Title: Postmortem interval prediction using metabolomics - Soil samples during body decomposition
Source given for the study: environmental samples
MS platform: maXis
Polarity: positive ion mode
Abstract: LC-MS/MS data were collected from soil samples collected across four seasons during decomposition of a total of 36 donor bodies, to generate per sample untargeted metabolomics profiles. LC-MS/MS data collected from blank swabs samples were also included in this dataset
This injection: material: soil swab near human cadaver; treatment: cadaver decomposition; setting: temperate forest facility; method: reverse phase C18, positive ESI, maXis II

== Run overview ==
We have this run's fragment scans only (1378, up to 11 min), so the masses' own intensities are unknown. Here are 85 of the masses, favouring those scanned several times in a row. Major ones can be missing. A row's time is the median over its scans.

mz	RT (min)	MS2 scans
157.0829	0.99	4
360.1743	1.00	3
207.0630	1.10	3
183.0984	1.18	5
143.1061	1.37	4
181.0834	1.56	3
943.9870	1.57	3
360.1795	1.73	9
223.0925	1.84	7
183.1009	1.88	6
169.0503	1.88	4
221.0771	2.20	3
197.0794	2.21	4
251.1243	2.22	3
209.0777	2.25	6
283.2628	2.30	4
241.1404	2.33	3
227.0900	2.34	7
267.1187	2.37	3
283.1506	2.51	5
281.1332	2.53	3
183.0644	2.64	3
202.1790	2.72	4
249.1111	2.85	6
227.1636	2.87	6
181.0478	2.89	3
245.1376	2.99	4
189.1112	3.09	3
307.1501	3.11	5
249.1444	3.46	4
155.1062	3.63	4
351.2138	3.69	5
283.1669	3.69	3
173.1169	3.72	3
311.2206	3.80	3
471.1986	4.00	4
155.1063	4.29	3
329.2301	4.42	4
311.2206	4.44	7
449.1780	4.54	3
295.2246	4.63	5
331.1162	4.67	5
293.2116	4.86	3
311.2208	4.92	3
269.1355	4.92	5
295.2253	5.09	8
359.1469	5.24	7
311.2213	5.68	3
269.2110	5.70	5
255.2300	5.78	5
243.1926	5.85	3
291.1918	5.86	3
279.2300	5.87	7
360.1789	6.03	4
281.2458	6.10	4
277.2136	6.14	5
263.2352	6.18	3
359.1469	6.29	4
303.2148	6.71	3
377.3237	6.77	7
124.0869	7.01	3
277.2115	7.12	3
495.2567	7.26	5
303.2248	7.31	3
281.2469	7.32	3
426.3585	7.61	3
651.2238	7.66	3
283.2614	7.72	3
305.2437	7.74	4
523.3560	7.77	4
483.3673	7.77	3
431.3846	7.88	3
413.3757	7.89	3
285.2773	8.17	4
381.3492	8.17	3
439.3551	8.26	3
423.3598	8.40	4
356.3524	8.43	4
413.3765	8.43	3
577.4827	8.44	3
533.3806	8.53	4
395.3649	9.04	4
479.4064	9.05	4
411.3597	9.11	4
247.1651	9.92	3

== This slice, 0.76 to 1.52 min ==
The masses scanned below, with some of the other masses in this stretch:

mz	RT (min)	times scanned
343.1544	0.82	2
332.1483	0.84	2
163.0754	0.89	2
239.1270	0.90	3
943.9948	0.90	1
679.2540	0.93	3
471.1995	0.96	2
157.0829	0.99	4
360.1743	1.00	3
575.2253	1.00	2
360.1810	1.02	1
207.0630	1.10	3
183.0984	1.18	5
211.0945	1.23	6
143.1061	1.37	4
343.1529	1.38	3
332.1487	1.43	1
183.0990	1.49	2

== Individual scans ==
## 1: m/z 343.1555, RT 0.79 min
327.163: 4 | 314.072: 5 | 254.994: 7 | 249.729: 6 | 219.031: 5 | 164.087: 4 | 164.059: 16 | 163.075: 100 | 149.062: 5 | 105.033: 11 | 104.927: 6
Likely Di(propylene glycol) dibenzoate, CC(COCC(C)OC(=O)c1ccccc1)OC(=O)c1ccccc1 (C20H22O5, [M+H]+). A better scan would help confirm this. Confidence 0.76.
Possible structures for C20H22O5 [M+H]+ (probability):
Di(propylene glycol) dibenzoate, CC(COCC(C)OC(=O)c1ccccc1)OC(=O)c1ccccc1 (76%)
2-(2-benzoyloxypropoxy)propyl benzoate, CC(COC(=O)c1ccccc1)OCC(C)OC(=O)c1ccccc1 (7%)
3-(3-benzoyloxypropoxy)propyl benzoate, O=C(OCCCOCCCOC(=O)c1ccccc1)c1ccccc1 (6%)
none of these (11%)
Annotated peaks:
105.033: C7H5O+ benzoyl
163.075: C10H11O2+ (piece *CC(C)OC(=O)c1ccccc1)

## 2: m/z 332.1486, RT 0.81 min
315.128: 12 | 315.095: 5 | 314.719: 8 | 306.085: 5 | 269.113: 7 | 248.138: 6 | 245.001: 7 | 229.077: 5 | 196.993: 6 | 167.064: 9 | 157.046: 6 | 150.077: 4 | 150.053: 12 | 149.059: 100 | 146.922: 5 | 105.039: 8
Tentative composition C18H22NO5+. A better scan would help confirm this. Confidence 0.76.
Possible structures for C18H18O5 [M+NH4]+ (probability):
Diethylene glycol dibenzoate, O=C(OCCOCCOC(=O)c1ccccc1)c1ccccc1 (27%)
none of these (73%)
Annotated peaks:
149.059: C9H9O2+
150.053: C8H8NO2+
150.077: C5H12NO4+

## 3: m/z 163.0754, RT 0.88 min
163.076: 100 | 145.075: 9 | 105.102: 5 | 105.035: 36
Likely formula C10H10O2 ([M+H]+, ion C10H11O2+). A better scan would help confirm this. Confidence 0.78.
Possible structures for C10H10O2 [M+H]+ (probability):
Benzoylacetone, CC(=O)CC(=O)c1ccccc1 (28%)
Allyl benzoate, C=CCOC(=O)c1ccccc1 (9%)
1-(7-methoxycyclohepta-1,3,4,6-tetraen-1-yl)ethanone, COC1=CC=C=CC=C1C(C)=O (5%)
none of these (58%)
Annotated peaks:
105.035: C7H5O+ (loss of C3H6O)
163.076: precursor

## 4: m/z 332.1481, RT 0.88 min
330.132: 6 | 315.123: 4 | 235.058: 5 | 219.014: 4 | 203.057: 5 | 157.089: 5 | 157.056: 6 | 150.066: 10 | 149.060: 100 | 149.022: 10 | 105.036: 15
C18H18O5, seen as [M+NH4]+; assigned to Diethylene glycol dibenzoate, O=C(OCCOCCOC(=O)c1ccccc1)c1ccccc1. Confidence 0.94. Class: Benzene and substituted derivatives.
Possible structures for C18H18O5 [M+NH4]+ (probability):
Diethylene glycol dibenzoate, O=C(OCCOCCOC(=O)c1ccccc1)c1ccccc1 (94%)
none of these (6%)
Annotated peaks:
149.022: C8H5O3+
149.060: C9H9O2+ (piece *CCOC(=O)c1ccccc1)
235.058: C12H11O5+ (loss of C6H11N)
315.123: C18H19O5+ (loss of NH3)

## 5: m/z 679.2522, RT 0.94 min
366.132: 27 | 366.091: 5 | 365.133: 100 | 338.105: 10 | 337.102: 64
Tentative formulas, best first: C28H43N2O17+ 0.08. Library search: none.

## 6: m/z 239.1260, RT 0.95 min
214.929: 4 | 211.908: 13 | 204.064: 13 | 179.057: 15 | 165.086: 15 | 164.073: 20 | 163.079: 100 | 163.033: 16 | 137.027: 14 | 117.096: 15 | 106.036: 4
Composition C13H19O4+; not identified further. A better scan would help confirm this. Much of the strong signal is not assigned to this ion.

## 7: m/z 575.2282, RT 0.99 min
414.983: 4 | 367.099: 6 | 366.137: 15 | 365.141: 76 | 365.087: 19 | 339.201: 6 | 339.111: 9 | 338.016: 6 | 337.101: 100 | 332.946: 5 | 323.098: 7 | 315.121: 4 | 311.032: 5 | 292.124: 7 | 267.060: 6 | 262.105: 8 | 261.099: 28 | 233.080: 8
Likely formula C31H36O9 ([M+Na]+, ion C31H36NaO9+). A better scan would help confirm this. Confidence 0.74.
Annotated peaks:
261.099: C11H17O7+
267.060: C14H12NaO4+
337.101: C18H18NaO5+
339.111: C16H19O8+
365.141: C22H21O5+

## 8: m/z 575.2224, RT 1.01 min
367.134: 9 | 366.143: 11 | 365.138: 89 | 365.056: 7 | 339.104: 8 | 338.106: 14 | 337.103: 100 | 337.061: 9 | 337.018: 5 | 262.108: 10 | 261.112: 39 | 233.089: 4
Likely formula C31H36O9 ([M+Na]+, ion C31H36NaO9+). Confidence 0.77.

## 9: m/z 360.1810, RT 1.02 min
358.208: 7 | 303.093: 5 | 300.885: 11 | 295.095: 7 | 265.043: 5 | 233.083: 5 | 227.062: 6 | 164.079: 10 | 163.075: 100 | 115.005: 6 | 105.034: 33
[M+NH4]+ of C20H22O5; a weak lead is Di(propylene glycol) dibenzoate, CC(COCC(C)OC(=O)c1ccccc1)OC(=O)c1ccccc1 or something close to it. A better scan would help confirm this. Confidence 0.60.
Possible structures for C20H22O5 [M+NH4]+ (probability):
Di(propylene glycol) dibenzoate, CC(COCC(C)OC(=O)c1ccccc1)OC(=O)c1ccccc1 (26%)
2-(2-benzoyloxypropoxy)propyl benzoate, CC(COC(=O)c1ccccc1)OCC(C)OC(=O)c1ccccc1 (9%)
2-(1-benzoyloxypropan-2-yloxy)propyl benzoate, CC(COC(=O)c1ccccc1)OC(C)COC(=O)c1ccccc1 (8%)
3-(3-benzoyloxypropoxy)propyl benzoate, O=C(OCCCOCCCOC(=O)c1ccccc1)c1ccccc1 (6%)
none of these (51%)
Annotated peaks:
105.034: C7H5O+
163.075: C10H11O2+
233.083: C13H13O4+

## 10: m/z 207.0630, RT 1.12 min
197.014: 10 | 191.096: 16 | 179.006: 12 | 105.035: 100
Likely formula C11H10O4 ([M+H]+, ion C11H11O4+). A better scan would help confirm this. Confidence 0.74.
Possible structures for C11H10O4 [M+H]+ (probability):
methyl 2,4-dioxo-4-phenylbutanoate, COC(=O)C(=O)CC(=O)c1ccccc1 (11%)
none of these (89%)
Annotated peaks:
105.035: C7H5O+

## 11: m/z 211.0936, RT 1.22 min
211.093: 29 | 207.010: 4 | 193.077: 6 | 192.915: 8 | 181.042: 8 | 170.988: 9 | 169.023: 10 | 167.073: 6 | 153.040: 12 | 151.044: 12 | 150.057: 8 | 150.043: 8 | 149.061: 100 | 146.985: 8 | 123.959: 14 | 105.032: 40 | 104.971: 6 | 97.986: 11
Likely 2-(2-Hydroxyethoxy)ethyl benzoate, O=C(OCCOCCO)c1ccccc1 (C11H14O4, [M+H]+). Confidence 0.77. Class: Benzene and substituted derivatives. A better scan would help confirm this.
Possible structures for C11H14O4 [M+H]+ (probability):
2-(2-Hydroxyethoxy)ethyl benzoate, O=C(OCCOCCO)c1ccccc1 (77%)
none of these (23%)
Annotated peaks:
105.032: C7H5O+ benzoyl
149.061: C9H9O2+ (piece *CCOC(=O)c1ccccc1)

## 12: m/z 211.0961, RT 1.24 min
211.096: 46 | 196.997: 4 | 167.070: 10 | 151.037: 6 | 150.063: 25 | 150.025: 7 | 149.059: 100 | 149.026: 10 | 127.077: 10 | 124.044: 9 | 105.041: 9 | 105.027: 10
Likely 2-(2-Hydroxyethoxy)ethyl benzoate, O=C(OCCOCCO)c1ccccc1 (C11H14O4, [M+H]+). Confidence 0.71. Class: Benzene and substituted derivatives. A better scan would help confirm this.
Possible structures for C11H14O4 [M+H]+ (probability):
2-(2-Hydroxyethoxy)ethyl benzoate, O=C(OCCOCCO)c1ccccc1 (71%)
none of these (29%)
Annotated peaks:
149.059: C9H9O2+ (piece *CCOC(=O)c1ccccc1)
167.070: C9H11O3+ (loss of C2H4O)
211.096: precursor

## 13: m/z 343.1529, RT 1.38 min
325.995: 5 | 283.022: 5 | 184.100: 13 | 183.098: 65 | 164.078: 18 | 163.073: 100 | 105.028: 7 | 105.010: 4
[M+H]+ of C20H22O5; best candidate, uncertain: Di(propylene glycol) dibenzoate, CC(COCC(C)OC(=O)c1ccccc1)OC(=O)c1ccccc1. A better scan would help confirm this. Confidence 0.54.
Possible structures for C20H22O5 [M+H]+ (probability):
Di(propylene glycol) dibenzoate, CC(COCC(C)OC(=O)c1ccccc1)OC(=O)c1ccccc1 (54%)
2-(2-benzoyloxypropoxy)propyl benzoate, CC(COC(=O)c1ccccc1)OCC(C)OC(=O)c1ccccc1 (18%)
3-(3-benzoyloxypropoxy)propyl benzoate, O=C(OCCCOCCCOC(=O)c1ccccc1)c1ccccc1 (6%)
2-(1-benzoyloxypropan-2-yloxy)propyl benzoate, CC(COC(=O)c1ccccc1)OC(C)COC(=O)c1ccccc1 (6%)
none of these (16%)
Annotated peaks:
163.073: C10H11O2+

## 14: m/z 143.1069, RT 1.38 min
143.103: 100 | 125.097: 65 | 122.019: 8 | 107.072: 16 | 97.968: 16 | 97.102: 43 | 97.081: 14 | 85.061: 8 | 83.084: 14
Neutral losses: H2O to 125.097, CH2O2 to 97.102. Tentative formulas, best first: C8H15O2+ 0.93. The first would be C8H14O2 as [M+H]+. Under C8H15O2+: fragment formulas: 125.097 C8H13O+, 97.102 C7H13+, 83.084 C6H11+. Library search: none.

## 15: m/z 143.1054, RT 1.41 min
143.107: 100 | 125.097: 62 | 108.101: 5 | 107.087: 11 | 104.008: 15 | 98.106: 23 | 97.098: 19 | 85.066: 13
Likely formula C8H14O2 ([M+H]+, ion C8H15O2+). A better scan would help confirm this. Confidence 0.92.
Possible structures for C8H14O2 [M+H]+ (probability):
gamma-Octanolactone, CCCCC1CCC(=O)O1 (9%)
3,6-Octanedione, CCC(=O)CCC(=O)CC (4%)
6-methylheptane-2,5-dione, CC(=O)CCC(=O)C(C)C (3%)
3-methylheptane-2,6-dione, CC(=O)CCC(C)C(C)=O (3%)
2,5-Octanedione, CCCC(=O)CCC(C)=O (3%)
none of these (78%)
Annotated peaks:
85.066: C5H9O+ (loss of C3H6O)
107.087: C8H11+ (loss of 2 H2O)
125.097: C8H13O+ (loss of H2O)
143.107: precursor

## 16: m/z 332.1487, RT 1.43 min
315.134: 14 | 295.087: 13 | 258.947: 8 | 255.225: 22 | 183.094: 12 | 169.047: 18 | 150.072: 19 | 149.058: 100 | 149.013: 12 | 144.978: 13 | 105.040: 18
Composition C18H22NO5+; not identified further. A better scan would help confirm this. Much of the strong signal is not assigned to this ion.

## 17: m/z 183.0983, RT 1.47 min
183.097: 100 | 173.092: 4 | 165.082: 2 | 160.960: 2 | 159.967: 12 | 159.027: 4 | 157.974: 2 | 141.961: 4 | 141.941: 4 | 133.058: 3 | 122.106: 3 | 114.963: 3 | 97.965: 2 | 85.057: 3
Reads as inorganic or metal-containing ion. A better scan would help confirm this. Confidence 0.77.

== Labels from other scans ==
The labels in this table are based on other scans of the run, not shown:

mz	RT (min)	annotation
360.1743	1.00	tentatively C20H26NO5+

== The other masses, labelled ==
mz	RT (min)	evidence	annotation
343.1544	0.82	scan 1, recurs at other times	likely Di(propylene glycol) dibenzoate, C20H22O5 [M+H]+, usually a lab contaminant (perhaps background, or a peak's tail)
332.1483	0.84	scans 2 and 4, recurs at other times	Diethylene glycol dibenzoate, C18H18O5 [M+NH4]+, usually a lab contaminant (perhaps background, or a peak's tail)
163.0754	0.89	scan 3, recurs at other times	probably C10H10O2 [M+H]+ (perhaps background, or a peak's tail)
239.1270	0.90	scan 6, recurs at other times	probably C13H19O4+ (the spectrum may be mixed) (perhaps background, or a peak's tail)
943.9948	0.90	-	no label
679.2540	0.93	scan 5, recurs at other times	no label (perhaps background, or a peak's tail)
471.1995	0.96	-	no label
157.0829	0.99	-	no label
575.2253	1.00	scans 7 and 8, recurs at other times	probably C31H36O9 [M+Na]+ (perhaps background, or a peak's tail)
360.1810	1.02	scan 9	tentatively Di(propylene glycol) dibenzoate or an isomer, C20H22O5 [M+NH4]+, usually a lab contaminant
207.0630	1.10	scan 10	probably C11H10O4 [M+H]+
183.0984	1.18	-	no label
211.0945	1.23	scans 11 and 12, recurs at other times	likely 2-(2-Hydroxyethoxy)ethyl benzoate, C11H14O4 [M+H]+, usually a lab contaminant (perhaps background, or a peak's tail)
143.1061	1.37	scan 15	probably C8H14O2 [M+H]+
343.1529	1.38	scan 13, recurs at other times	tentatively Di(propylene glycol) dibenzoate, C20H22O5 [M+H]+, usually a lab contaminant (perhaps background, or a peak's tail)
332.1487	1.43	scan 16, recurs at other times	probably C18H22NO5+ (the spectrum may be mixed) (perhaps background, or a peak's tail)
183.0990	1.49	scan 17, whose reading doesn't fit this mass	no label